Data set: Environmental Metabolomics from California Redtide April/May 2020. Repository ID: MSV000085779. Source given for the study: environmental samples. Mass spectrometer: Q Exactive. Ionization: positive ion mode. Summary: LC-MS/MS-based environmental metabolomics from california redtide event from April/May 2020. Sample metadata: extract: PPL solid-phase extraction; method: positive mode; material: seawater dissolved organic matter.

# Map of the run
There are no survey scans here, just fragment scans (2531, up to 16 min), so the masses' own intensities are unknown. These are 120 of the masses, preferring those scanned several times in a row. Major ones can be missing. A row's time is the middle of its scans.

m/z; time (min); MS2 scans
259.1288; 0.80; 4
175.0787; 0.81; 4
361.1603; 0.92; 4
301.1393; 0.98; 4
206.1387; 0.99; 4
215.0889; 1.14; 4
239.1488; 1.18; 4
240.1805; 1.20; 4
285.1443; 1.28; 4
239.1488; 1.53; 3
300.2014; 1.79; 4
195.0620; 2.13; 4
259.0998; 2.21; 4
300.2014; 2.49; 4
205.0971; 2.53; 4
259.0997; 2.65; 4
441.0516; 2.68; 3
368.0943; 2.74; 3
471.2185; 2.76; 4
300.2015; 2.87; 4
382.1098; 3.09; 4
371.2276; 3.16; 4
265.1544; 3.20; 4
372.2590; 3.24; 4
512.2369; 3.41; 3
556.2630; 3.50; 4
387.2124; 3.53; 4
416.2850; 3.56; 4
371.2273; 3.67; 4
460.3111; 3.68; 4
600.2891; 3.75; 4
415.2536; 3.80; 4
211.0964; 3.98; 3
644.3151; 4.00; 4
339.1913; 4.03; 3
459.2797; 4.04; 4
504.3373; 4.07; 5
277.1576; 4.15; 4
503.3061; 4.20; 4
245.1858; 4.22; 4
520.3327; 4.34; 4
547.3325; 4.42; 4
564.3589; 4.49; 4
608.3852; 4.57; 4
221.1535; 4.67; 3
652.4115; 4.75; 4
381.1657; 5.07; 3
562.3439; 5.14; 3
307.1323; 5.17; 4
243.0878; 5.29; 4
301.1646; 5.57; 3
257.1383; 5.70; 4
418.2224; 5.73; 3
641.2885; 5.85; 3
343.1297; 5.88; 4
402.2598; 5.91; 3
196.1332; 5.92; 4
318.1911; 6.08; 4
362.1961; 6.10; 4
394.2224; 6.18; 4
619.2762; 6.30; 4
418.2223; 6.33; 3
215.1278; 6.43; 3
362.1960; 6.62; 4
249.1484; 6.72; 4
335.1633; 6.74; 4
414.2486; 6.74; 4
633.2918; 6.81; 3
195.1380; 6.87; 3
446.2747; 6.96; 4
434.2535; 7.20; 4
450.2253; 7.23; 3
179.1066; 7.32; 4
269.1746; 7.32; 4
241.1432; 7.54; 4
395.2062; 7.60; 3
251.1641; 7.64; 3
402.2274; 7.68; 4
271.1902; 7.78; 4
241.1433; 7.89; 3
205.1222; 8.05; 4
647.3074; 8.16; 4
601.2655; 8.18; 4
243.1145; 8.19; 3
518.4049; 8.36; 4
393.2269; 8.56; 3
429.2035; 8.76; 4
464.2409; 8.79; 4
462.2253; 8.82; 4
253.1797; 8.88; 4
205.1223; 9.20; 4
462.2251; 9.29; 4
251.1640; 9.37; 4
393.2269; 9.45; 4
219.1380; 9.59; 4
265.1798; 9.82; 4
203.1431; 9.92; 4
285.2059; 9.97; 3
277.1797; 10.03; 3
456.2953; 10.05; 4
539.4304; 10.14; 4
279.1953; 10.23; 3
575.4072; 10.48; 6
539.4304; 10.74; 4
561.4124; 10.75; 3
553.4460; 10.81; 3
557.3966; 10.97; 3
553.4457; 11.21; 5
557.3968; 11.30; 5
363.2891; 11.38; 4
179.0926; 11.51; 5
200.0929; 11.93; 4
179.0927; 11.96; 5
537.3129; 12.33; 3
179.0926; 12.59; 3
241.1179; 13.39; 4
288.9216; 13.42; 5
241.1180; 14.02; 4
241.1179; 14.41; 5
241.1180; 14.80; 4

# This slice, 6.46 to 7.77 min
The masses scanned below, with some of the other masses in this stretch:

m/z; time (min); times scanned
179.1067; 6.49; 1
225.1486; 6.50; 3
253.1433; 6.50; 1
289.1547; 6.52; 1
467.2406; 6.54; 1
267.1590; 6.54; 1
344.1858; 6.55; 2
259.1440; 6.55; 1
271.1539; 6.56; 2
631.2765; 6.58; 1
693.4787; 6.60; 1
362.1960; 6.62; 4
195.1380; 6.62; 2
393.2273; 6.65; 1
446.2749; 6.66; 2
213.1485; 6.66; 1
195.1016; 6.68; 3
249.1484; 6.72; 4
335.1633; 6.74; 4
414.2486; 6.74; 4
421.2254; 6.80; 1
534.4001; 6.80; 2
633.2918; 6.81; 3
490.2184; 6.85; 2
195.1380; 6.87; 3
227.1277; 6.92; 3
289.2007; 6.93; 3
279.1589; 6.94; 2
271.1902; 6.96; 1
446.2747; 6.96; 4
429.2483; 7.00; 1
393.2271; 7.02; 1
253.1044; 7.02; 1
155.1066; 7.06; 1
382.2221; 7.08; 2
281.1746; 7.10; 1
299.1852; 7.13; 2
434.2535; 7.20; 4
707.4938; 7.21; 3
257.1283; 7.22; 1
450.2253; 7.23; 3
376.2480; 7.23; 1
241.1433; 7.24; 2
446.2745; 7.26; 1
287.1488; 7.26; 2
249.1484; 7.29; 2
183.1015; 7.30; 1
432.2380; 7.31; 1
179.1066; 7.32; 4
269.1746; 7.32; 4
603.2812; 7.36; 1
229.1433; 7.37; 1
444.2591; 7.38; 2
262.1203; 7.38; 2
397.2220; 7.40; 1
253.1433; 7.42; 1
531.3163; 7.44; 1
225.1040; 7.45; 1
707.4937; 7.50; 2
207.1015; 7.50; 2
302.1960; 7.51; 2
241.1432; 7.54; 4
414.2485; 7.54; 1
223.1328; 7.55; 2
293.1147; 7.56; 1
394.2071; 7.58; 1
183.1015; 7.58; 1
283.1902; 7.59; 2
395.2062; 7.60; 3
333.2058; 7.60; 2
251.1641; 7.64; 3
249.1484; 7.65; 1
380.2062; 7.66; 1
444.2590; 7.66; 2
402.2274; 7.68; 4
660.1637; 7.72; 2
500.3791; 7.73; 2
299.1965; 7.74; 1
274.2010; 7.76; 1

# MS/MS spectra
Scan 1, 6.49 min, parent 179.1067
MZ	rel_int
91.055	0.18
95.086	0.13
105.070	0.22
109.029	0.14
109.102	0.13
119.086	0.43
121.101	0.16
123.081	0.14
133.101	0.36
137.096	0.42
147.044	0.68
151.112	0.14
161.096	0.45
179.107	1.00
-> Composition C11H15O2+; not identified further.
Peak assignments: 91.055: C7H7+ (loss of C4H8O2); 95.086: C7H11+ (loss of C4H4O2); 105.070: C8H9+ (loss of C3H6O2); 109.029: C6H5O2+ (loss of C5H10); 109.102: C8H13+ (loss of C3H2O2); 119.086: C9H11+ (loss of C2H4O2); 137.096: C9H13O+ (loss of C2H2O); 151.112: C10H15O+ (loss of CO); 161.096: C11H13O+ (loss of H2O); 179.107: C11H15O2+ (precursor)

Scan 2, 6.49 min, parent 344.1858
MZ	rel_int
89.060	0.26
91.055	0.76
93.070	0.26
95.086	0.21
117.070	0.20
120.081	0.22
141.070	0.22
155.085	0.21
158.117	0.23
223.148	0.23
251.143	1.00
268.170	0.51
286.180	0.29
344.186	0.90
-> Composition C20H26NO4+; not identified further.
Peak assignments: 91.055: C7H7+; 93.070: C7H9+; 95.086: C7H11+; 117.070: C9H9+; 120.081: C8H10N+; 141.070: C11H9+; 155.085: C12H11+; 158.117: C8H16NO2+; 223.148: C17H19+; 251.143: C18H19O+ (loss of C2H7NO3); 268.170: C18H22NO+ (loss of C2H4O3); 286.180: C18H24NO2+ (loss of C2H2O2); 344.186: C20H26NO4+ (precursor)

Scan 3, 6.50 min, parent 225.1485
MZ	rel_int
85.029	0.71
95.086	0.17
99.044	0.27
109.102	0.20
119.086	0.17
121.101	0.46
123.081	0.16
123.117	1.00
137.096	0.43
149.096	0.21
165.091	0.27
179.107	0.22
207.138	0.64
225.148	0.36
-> Composition C13H21O3+; not identified further.
Peak assignments: 85.029: C4H5O2+; 95.086: C7H11+; 99.044: C5H7O2+; 109.102: C8H13+; 119.086: C9H11+; 123.117: C9H15+; 137.096: C9H13O+ (loss of C4H8O2); 149.096: C10H13O+ (loss of C3H8O2); 165.091: C10H13O2+ (loss of C3H8O); 179.107: C11H15O2+ (loss of C2H6O); 207.138: C13H19O2+ (loss of H2O); 225.148: C13H21O3+ (precursor)

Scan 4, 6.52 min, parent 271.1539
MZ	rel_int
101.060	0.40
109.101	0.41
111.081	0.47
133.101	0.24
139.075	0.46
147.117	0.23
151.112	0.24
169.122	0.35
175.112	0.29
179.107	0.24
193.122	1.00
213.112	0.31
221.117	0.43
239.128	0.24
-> Composition C14H23O5+; not identified further.
Peak assignments: 101.060: C5H9O2+; 109.101: C8H13+; 111.081: C7H11O+; 139.075: C8H11O2+; 147.117: C11H15+; 151.112: C10H15O+; 169.122: C10H17O2+; 175.112: C12H15O+; 179.107: C11H15O2+ (loss of C3H8O3); 193.122: C12H17O2+ (loss of C2H6O3); 213.112: C11H17O4+ (loss of C3H6O); 221.117: C13H17O3+; 239.128: C13H19O4+ (loss of CH4O)

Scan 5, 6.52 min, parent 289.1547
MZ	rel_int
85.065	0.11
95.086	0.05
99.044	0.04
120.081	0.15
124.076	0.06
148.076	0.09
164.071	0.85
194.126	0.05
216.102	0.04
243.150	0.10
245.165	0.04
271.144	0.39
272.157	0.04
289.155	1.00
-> Composition C16H21N2O3+; not identified further.
Peak assignments: 85.065: C5H9O+; 95.086: C7H11+; 99.044: C5H7O2+; 120.081: C8H10N+; 124.076: C7H10NO+; 148.076: C9H10NO+; 164.071: C9H10NO2+; 216.102: C13H14NO2+ (loss of C3H7NO); 243.150: C15H19N2O+ (loss of CH2O2); 245.165: C15H21N2O+ (loss of CO2); 271.144: C16H19N2O2+ (loss of H2O); 289.155: C16H21N2O3+ (precursor)

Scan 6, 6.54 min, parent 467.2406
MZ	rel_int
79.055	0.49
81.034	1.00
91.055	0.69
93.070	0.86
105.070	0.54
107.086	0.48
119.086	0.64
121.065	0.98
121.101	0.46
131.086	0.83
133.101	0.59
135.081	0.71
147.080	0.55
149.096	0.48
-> Tentative composition C21H40O9P+. Another ion of the same compound would help confirm this.
Peak assignments: 79.055: C6H7+; 81.034: C5H5O+; 91.055: C7H7+; 93.070: C7H9+; 105.070: C8H9+; 107.086: C8H11+; 119.086: C9H11+; 121.065: C8H9O+; 131.086: C10H11+; 135.081: C9H11O+; 147.080: C10H11O+; 149.096: C10H13O+

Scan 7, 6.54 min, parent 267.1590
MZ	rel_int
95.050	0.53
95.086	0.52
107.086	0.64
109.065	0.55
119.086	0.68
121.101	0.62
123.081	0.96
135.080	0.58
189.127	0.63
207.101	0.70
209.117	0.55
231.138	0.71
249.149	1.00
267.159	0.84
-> Composition C15H23O4+; not identified further.
Peak assignments: 95.050: C6H7O+; 95.086: C7H11+; 107.086: C8H11+; 109.065: C7H9O+; 119.086: C9H11+; 135.080: C9H11O+; 189.127: C13H17O+ (loss of C2H6O3); 207.101: C12H15O3+ (loss of C3H8O); 209.117: C12H17O3+ (loss of C3H6O); 231.138: C15H19O2+ (loss of 2 H2O); 249.149: C15H21O3+ (loss of H2O); 267.159: C15H23O4+ (precursor)

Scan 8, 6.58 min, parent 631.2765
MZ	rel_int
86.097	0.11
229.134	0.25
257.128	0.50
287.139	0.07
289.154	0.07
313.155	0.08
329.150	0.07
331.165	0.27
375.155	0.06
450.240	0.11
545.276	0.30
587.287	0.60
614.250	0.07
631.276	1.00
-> Precursor loses NH3 to 614.250, CO2 to 587.287, C3H2O3 to 545.276. Small ions: 86.097 C5H12N+.

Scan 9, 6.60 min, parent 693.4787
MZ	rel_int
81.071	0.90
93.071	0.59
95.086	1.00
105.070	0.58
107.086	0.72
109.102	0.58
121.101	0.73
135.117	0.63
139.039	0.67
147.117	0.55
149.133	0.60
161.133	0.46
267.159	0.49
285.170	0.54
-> Small ions: 161.133 C12H17+, 149.133 C11H17+, 147.117 C11H15+, 139.039 C7H7O3+, 135.117 C10H15+, 109.102 C8H13+, 107.086 C8H11+, 105.070 C8H9+, 95.086 C7H11+.

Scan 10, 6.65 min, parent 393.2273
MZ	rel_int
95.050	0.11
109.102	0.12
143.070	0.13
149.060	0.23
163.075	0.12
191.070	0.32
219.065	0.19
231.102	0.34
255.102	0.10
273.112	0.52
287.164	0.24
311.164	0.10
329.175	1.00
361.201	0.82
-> Likely formula C22H32O6 ([M+H]+, ion C22H33O6+).
Peak assignments: 95.050: C6H7O+; 109.102: C8H13+; 143.070: C7H11O3+; 149.060: C9H9O2+; 163.075: C10H11O2+; 191.070: C11H11O3+; 219.065: C12H11O4+; 231.102: C14H15O3+; 311.164: C20H23O3+; 329.175: C20H25O4+; 361.201: C21H29O5+ (loss of CH4O)

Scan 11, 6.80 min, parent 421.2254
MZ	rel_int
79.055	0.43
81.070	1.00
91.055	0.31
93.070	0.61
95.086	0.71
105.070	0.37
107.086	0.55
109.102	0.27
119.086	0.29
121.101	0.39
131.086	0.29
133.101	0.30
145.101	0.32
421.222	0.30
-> Small ions: 131.086 C10H11+, 119.086 C9H11+, 109.102 C8H13+, 107.086 C8H11+, 105.070 C8H9+, 95.086 C7H11+, 93.070 C7H9+, 91.055 C7H7+, 81.070 C6H9+, 79.055 C6H7+. Tentative formulas, best first: C20H37O7S+ 0.30.

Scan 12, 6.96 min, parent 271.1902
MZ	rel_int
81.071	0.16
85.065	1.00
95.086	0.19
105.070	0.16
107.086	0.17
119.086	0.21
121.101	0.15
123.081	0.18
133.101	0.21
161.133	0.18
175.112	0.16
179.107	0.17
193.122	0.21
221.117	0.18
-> Likely formula C15H26O4 ([M+H]+, ion C15H27O4+).
Peak assignments: 81.071: C6H9+; 85.065: C5H9O+; 95.086: C7H11+; 105.070: C8H9+; 107.086: C8H11+; 119.086: C9H11+; 161.133: C12H17+; 175.112: C12H15O+; 193.122: C12H17O2+

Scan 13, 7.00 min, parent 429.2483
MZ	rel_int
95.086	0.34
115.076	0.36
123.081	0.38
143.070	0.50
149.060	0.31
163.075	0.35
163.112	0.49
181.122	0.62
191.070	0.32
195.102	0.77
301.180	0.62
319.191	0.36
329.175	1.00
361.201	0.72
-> Small ions: 163.112 C11H15O+, 143.070 C7H11O3+, 115.076 C6H11O2+, 95.086 C7H11+.

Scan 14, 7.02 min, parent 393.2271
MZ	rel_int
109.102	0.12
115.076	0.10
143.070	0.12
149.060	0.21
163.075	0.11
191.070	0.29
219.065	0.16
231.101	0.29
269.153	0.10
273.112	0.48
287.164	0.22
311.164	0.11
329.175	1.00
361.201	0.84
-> Likely formula C22H32O6 ([M+H]+, ion C22H33O6+).
Peak assignments: 109.102: C8H13+; 115.076: C6H11O2+; 143.070: C7H11O3+; 149.060: C9H9O2+; 163.075: C10H11O2+; 191.070: C11H11O3+; 219.065: C12H11O4+; 231.101: C14H15O3+; 287.164: C18H23O3+; 329.175: C20H25O4+; 361.201: C21H29O5+ (loss of CH4O)

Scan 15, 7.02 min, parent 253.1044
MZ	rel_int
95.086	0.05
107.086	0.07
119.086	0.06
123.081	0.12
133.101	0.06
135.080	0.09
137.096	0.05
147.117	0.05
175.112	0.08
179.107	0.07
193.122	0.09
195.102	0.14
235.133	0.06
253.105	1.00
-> Tentative composition C11H18NaO5+.
Peak assignments: 95.086: C7H11+; 107.086: C8H11+; 119.086: C9H11+; 135.080: C9H11O+; 137.096: C9H13O+; 179.107: C11H15O2+; 195.102: C11H15O3+; 253.105: C11H18NaO5+ (precursor)

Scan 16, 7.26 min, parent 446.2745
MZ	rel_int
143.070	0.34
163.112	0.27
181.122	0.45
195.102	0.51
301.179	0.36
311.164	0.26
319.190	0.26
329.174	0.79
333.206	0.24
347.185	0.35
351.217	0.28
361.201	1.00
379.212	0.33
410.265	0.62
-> Likely formula C22H36O8 ([M+NH4]+, ion C22H40NO8+).
Peak assignments: 143.070: C7H11O3+; 163.112: C11H15O+; 181.122: C11H17O2+; 195.102: C11H15O3+; 301.179: C19H25O3+; 319.190: C19H27O4+; 329.174: C20H25O4+; 333.206: C20H29O4+; 347.185: C20H27O5+; 351.217: C20H31O5+; 361.201: C21H29O5+; 379.212: C21H31O6+

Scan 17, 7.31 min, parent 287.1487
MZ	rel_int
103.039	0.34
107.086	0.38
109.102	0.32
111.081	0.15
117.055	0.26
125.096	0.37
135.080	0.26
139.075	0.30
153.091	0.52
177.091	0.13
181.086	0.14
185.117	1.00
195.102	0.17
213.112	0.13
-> Likely formula C14H22O6 ([M+H]+, ion C14H23O6+).
Peak assignments: 103.039: C4H7O3+; 107.086: C8H11+; 109.102: C8H13+; 111.081: C7H11O+; 117.055: C5H9O3+; 125.096: C8H13O+; 135.080: C9H11O+; 139.075: C8H11O2+; 153.091: C9H13O2+; 177.091: C11H13O2+; 181.086: C10H13O3+; 185.117: C10H17O3+; 195.102: C11H15O3+ (loss of C3H8O3); 213.112: C11H17O4+ (loss of C3H6O2)

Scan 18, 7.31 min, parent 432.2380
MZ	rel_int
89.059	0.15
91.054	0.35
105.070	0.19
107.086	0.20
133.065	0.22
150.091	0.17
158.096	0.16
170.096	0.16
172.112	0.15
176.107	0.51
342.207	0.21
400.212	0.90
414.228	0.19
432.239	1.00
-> Likely formula C24H33NO6 ([M+H]+, ion C24H34NO6+).
Peak assignments: 91.054: C7H7+; 105.070: C8H9+; 107.086: C8H11+; 133.065: C9H9O+; 150.091: C9H12NO+; 158.096: C11H12N+; 170.096: C12H12N+; 172.112: C12H14N+; 176.107: C11H14NO+; 342.207: C21H28NO3+ (loss of C3H6O3); 400.212: C23H30NO5+ (loss of CH4O); 414.228: C24H32NO5+ (loss of H2O); 432.239: C24H34NO6+ (precursor)

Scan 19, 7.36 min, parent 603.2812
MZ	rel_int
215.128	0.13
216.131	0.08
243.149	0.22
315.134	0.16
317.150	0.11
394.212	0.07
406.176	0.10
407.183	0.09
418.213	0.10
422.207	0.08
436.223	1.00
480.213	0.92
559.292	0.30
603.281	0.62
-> [M+H]+ of C33H38N4O7; a weak lead is C=CC1=C(C)C(=O)NC1Cc1[nH]c(Cc2[nH]c3c(c2C)C(=O)C(=O)C3=C2NC(C(=O)O)C(C)C2CCC(=O)O)c(CC)c1C or something close to it.
Peak assignments: 215.128: C11H19O4+; 243.149: C15H19N2O+; 315.134: C17H19N2O4+; 317.150: C17H21N2O4+; 394.212: C23H28N3O3+; 406.176: C23H24N3O4+; 418.213: C25H28N3O3+; 422.207: C24H28N3O4+; 436.223: C25H30N3O4+; 480.213: C26H30N3O6+; 559.292: C32H39N4O5+ (loss of CO2); 603.281: C33H39N4O7+ (precursor)
Ranked candidates for C33H38N4O7 [M+H]+: C=CC1=C(C)C(=O)NC1Cc1[nH]c(Cc2[nH]c3c(c2C)C(=O)C(=O)C3=C2NC(C(=O)O)C(C)C2CCC(=O)O)c(CC)c1C 19%; C=CC1=C(C)C(CC2=NC(=C3c4[nH]c(CC5NC(=O)C(C)=C5CC)c(C)c4C(=O)C3C(=O)O)C(CCC(=O)O)C2C)NC1=O 6%; none of these 75%

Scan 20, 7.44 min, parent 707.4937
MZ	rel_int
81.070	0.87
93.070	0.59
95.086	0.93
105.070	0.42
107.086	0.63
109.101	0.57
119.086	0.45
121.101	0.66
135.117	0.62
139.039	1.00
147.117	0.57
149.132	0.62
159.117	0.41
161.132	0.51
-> Small ions: 161.132 C12H17+, 159.117 C12H15+, 149.132 C11H17+, 147.117 C11H15+, 139.039 C7H7O3+, 135.117 C10H15+, 119.086 C9H11+, 109.101 C8H13+, 107.086 C8H11+, 105.070 C8H9+, 95.086 C7H11+, 93.070 C7H9+, 81.070 C6H9+.

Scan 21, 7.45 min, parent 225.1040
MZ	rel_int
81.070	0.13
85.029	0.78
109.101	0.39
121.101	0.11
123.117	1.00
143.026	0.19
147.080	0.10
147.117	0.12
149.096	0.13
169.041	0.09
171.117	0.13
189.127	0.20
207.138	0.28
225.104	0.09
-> Tentative composition C13H18ClO+. This spectrum alone may not be enough to confirm it.
Peak assignments: 81.070: C6H9+; 109.101: C8H13+; 123.117: C9H15+; 143.026: C7H8ClO+ (loss of C6H10); 147.080: C10H11O+ (loss of C3H7Cl); 147.117: C11H15+ (loss of C2H3ClO); 149.096: C10H13O+ (loss of C3H5Cl); 169.041: C9H10ClO+ (loss of C4H8); 171.117: C13H15+; 189.127: C13H17O+ (loss of HCl); 225.104: C13H18ClO+ (precursor)

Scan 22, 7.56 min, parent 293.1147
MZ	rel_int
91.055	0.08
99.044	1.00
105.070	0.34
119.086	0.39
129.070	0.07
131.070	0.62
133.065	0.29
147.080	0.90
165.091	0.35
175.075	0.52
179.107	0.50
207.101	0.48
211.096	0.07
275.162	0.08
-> Tentative composition C14H22KO4+. Another ion of the same compound would help confirm this.
Peak assignments: 91.055: C7H7+; 99.044: C5H7O2+; 105.070: C8H9+; 119.086: C9H11+; 129.070: C10H9+; 131.070: C6H11O3+; 133.065: C9H9O+; 147.080: C10H11O+; 165.091: C10H13O2+; 175.075: C11H11O2+; 179.107: C11H15O2+; 207.101: C12H15O3+; 211.096: C11H15O4+ (loss of C3H7K)

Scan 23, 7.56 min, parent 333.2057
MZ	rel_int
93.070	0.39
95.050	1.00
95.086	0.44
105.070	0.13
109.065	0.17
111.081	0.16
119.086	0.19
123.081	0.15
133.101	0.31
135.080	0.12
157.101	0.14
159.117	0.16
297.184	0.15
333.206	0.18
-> Likely formula C20H28O4 ([M+H]+, ion C20H29O4+).
Peak assignments: 93.070: C7H9+; 95.050: C6H7O+; 95.086: C7H11+; 105.070: C8H9+; 109.065: C7H9O+; 111.081: C7H11O+; 119.086: C9H11+; 135.080: C9H11O+; 157.101: C12H13+; 159.117: C12H15+; 333.206: C20H29O4+ (precursor)

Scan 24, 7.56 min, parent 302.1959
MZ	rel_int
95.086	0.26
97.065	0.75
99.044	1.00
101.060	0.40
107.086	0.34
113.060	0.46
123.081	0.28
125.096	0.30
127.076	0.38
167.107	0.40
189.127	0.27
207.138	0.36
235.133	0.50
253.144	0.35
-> Composition C15H28NO5+; not identified further.
Peak assignments: 95.086: C7H11+; 97.065: C6H9O+; 99.044: C5H7O2+; 101.060: C5H9O2+; 107.086: C8H11+; 113.060: C6H9O2+; 125.096: C8H13O+; 127.076: C7H11O2+; 167.107: C10H15O2+; 189.127: C13H17O+; 207.138: C13H19O2+; 235.133: C14H19O3+; 253.144: C14H21O4+

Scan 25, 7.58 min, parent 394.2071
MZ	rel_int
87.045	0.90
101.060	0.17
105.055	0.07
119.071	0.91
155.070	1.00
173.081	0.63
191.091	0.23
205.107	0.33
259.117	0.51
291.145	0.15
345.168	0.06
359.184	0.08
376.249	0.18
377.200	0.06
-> Likely formula C17H28O9 ([M+NH4]+, ion C17H32NO9+).
Peak assignments: 87.045: C4H7O2+; 101.060: C5H9O2+; 105.055: C4H9O3+; 119.071: C5H11O3+; 155.070: C8H11O3+; 173.081: C8H13O4+; 191.091: C8H15O5+; 205.107: C9H17O5+; 259.117: C12H19O6+; 291.145: C13H23O7+

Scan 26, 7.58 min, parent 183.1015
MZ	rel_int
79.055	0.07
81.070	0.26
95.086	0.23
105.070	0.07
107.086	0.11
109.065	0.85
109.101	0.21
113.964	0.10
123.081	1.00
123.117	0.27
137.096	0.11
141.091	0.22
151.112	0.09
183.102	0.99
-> Composition C10H15O3+; not identified further.
Peak assignments: 79.055: C6H7+; 81.070: C6H9+; 95.086: C7H11+ (loss of C3H4O3); 105.070: C8H9+ (loss of C2H6O3); 107.086: C8H11+ (loss of C2H4O3); 109.065: C7H9O+ (loss of C3H6O2); 109.101: C8H13+ (loss of C2H2O3); 137.096: C9H13O+ (loss of CH2O2); 141.091: C8H13O2+ (loss of C2H2O); 183.102: C10H15O3+ (precursor)

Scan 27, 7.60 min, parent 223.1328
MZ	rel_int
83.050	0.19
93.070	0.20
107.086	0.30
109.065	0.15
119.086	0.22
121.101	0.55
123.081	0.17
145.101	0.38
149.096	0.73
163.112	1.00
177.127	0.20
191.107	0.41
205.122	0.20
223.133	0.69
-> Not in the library, but it fragments like Eremofortin B (CC(C)=C1CC2(C)C(=CC1=O)C1OC1C(O)C2C) offset by -26.0157 = -C2H2. 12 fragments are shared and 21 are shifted. That gives C13H18O3 ([M+H]+). The formula is firmer than the structure.
Peak assignments: 83.050: C5H7O+; 93.070: C7H9+; 107.086: C8H11+; 109.065: C7H9O+; 119.086: C9H11+; 149.096: C10H13O+ (loss of C3H6O2); 163.112: C11H15O+ (loss of C2H4O2); 177.127: C12H17O+ (loss of CH2O2); 191.107: C12H15O2+ (loss of CH4O); 205.122: C13H17O2+ (loss of H2O); 223.133: C13H19O3+ (precursor)

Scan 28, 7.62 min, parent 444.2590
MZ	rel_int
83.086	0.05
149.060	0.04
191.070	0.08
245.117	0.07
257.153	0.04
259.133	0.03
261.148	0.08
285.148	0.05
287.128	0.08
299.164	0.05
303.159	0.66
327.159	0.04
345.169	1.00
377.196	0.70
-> Likely formula C22H34O8 ([M+NH4]+, ion C22H38NO8+).
Peak assignments: 83.086: C6H11+; 191.070: C11H11O3+; 299.164: C19H23O3+; 327.159: C20H23O4+; 345.169: C20H25O5+; 377.196: C21H29O6+

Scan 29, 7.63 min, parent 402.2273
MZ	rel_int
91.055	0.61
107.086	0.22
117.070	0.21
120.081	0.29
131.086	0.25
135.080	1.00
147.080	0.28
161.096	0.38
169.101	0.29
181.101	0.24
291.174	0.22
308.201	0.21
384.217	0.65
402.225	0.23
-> Composition C23H32NO5+; not identified further.
Peak assignments: 91.055: C7H7+; 107.086: C8H11+; 117.070: C9H9+; 120.081: C8H10N+; 131.086: C10H11+; 135.080: C9H11O+; 147.080: C10H11O+; 161.096: C11H13O+; 169.101: C13H13+; 181.101: C14H13+; 291.174: C21H23O+; 308.201: C21H26NO+ (loss of C2H6O4); 384.217: C23H30NO4+ (loss of H2O); 402.225: C23H32NO5+ (precursor)

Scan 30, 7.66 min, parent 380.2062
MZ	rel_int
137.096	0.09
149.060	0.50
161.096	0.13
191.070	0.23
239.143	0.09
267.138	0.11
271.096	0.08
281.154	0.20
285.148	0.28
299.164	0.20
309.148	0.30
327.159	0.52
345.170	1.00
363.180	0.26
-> Likely formula C20H26O6 ([M+NH4]+, ion C20H30NO6+).
Peak assignments: 137.096: C9H13O+; 149.060: C9H9O2+; 161.096: C11H13O+; 191.070: C11H11O3+; 239.143: C17H19O+; 267.138: C18H19O2+; 281.154: C19H21O2+; 285.148: C18H21O3+; 299.164: C19H23O3+; 309.148: C20H21O3+; 327.159: C20H23O4+ (loss of 2 H2O + NH3); 345.170: C20H25O5+ (loss of H2O + NH3); 363.180: C20H27O6+ (loss of NH3)

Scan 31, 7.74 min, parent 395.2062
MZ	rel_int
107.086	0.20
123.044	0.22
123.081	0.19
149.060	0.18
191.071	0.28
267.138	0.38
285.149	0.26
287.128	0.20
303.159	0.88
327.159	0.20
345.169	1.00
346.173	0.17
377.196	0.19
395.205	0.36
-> Likely formula C21H30O7 ([M+H]+, ion C21H31O7+).
Peak assignments: 107.086: C8H11+; 123.044: C7H7O2+; 149.060: C9H9O2+; 191.071: C11H11O3+; 267.138: C18H19O2+; 285.149: C18H21O3+; 303.159: C18H23O4+ (loss of C3H8O3); 327.159: C20H23O4+; 345.169: C20H25O5+; 377.196: C21H29O6+ (loss of H2O); 395.205: C21H31O7+ (precursor)

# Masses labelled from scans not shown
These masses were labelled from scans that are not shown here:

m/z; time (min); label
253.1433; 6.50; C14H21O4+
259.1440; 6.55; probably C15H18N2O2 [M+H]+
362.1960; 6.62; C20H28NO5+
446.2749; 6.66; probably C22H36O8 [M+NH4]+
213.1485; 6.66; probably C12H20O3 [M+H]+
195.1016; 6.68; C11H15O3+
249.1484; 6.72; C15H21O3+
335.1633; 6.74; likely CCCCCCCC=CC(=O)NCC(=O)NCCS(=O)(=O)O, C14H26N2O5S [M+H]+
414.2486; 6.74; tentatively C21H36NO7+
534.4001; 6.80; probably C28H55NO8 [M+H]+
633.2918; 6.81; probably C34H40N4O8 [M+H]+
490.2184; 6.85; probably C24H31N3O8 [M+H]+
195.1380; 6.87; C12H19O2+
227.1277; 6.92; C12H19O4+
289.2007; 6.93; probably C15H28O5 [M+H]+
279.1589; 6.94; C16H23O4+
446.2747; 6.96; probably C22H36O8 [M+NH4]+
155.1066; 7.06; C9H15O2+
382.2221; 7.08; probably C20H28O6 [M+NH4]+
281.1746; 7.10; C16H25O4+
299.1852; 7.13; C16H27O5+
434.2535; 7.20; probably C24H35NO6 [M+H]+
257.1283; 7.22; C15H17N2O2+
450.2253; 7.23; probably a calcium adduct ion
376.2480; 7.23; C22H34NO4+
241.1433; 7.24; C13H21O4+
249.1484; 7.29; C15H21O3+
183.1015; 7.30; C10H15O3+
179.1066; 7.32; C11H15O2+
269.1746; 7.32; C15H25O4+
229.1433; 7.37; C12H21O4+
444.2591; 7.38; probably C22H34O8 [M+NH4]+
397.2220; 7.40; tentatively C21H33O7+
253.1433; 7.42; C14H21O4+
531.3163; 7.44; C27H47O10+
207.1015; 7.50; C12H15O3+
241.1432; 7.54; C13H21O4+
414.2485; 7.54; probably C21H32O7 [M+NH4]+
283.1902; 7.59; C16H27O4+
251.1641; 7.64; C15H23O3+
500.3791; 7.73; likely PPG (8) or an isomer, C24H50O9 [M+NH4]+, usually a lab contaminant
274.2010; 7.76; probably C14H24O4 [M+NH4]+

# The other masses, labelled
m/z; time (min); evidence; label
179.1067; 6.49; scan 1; C11H15O2+
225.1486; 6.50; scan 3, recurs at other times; C13H21O3+ (perhaps background, or a peak's tail)
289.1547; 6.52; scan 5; C16H21N2O3+
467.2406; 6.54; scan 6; tentatively C21H40O9P+
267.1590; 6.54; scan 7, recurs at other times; C15H23O4+ (perhaps background, or a peak's tail)
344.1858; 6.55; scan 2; C20H26NO4+
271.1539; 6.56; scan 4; C14H23O5+
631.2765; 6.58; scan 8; unlabelled
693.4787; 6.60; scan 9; unlabelled
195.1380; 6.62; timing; probably [M+H-H2O]+ of the molecule that gives 213.1485 (C12H20O3)
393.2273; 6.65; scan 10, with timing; probably [M+H-2H2O]+ of the molecule that gives 446.2749 (C22H36O8)
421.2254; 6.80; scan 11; unlabelled
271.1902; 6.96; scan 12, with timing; probably [M+H-H2O]+ of the molecule that gives 289.2007 (C15H28O5)
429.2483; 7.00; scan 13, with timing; probably [M+H]+ of the molecule that gives 446.2747 (C22H36O8)
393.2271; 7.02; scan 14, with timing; probably [M+H-2H2O]+ of the molecule that gives 446.2747 (C22H36O8)
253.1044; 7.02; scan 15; tentatively C11H18NaO5+
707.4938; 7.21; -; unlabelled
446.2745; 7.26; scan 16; probably C22H36O8 [M+NH4]+
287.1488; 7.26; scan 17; probably C14H22O6 [M+H]+
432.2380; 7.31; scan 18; probably C24H33NO6 [M+H]+
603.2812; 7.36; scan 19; tentatively C=CC1=C(C)C(=O)NC1Cc1[nH]c(Cc2[nH]c3c(c2C)C(=O)C(=O)C3=C2NC(C(=O)O)C(C)C2CCC(=O)O)c(CC)c1C or an isomer, C33H38N4O7 [M+H]+
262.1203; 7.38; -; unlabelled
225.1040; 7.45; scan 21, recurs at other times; tentatively C13H18ClO+ (perhaps background, or a peak's tail)
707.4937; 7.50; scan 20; unlabelled
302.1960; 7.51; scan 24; C15H28NO5+
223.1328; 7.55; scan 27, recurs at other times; probably C13H18O3 [M+H]+ (perhaps background, or a peak's tail)
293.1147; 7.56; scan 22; tentatively C14H22KO4+
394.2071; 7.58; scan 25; probably C17H28O9 [M+NH4]+
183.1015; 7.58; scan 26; C10H15O3+
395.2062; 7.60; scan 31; probably C21H30O7 [M+H]+
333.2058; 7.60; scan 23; probably C20H28O4 [M+H]+
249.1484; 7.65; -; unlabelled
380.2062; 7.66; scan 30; probably C20H26O6 [M+NH4]+
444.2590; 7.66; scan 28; probably C22H34O8 [M+NH4]+
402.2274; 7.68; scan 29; C23H32NO5+
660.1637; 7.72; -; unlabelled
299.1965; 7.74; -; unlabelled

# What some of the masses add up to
- At 6.66 min, 2 masses probably come from one molecule, C22H36O8: 446.2749 [M+NH4]+ and 393.2273 [M+H-2H2O]+.
- At 6.66 min, 2 masses probably come from one molecule, C12H20O3: 213.1485 [M+H]+ and 195.1380 [M+H-H2O]+.
- At 6.93 min, 2 masses probably come from one molecule, C15H28O5: 289.2007 [M+H]+ and 271.1902 [M+H-H2O]+.
- At 6.96 min, 3 masses probably come from one molecule, C22H36O8: 446.2747 [M+NH4]+, 429.2483 [M+H]+ and 393.2271 [M+H-2H2O]+.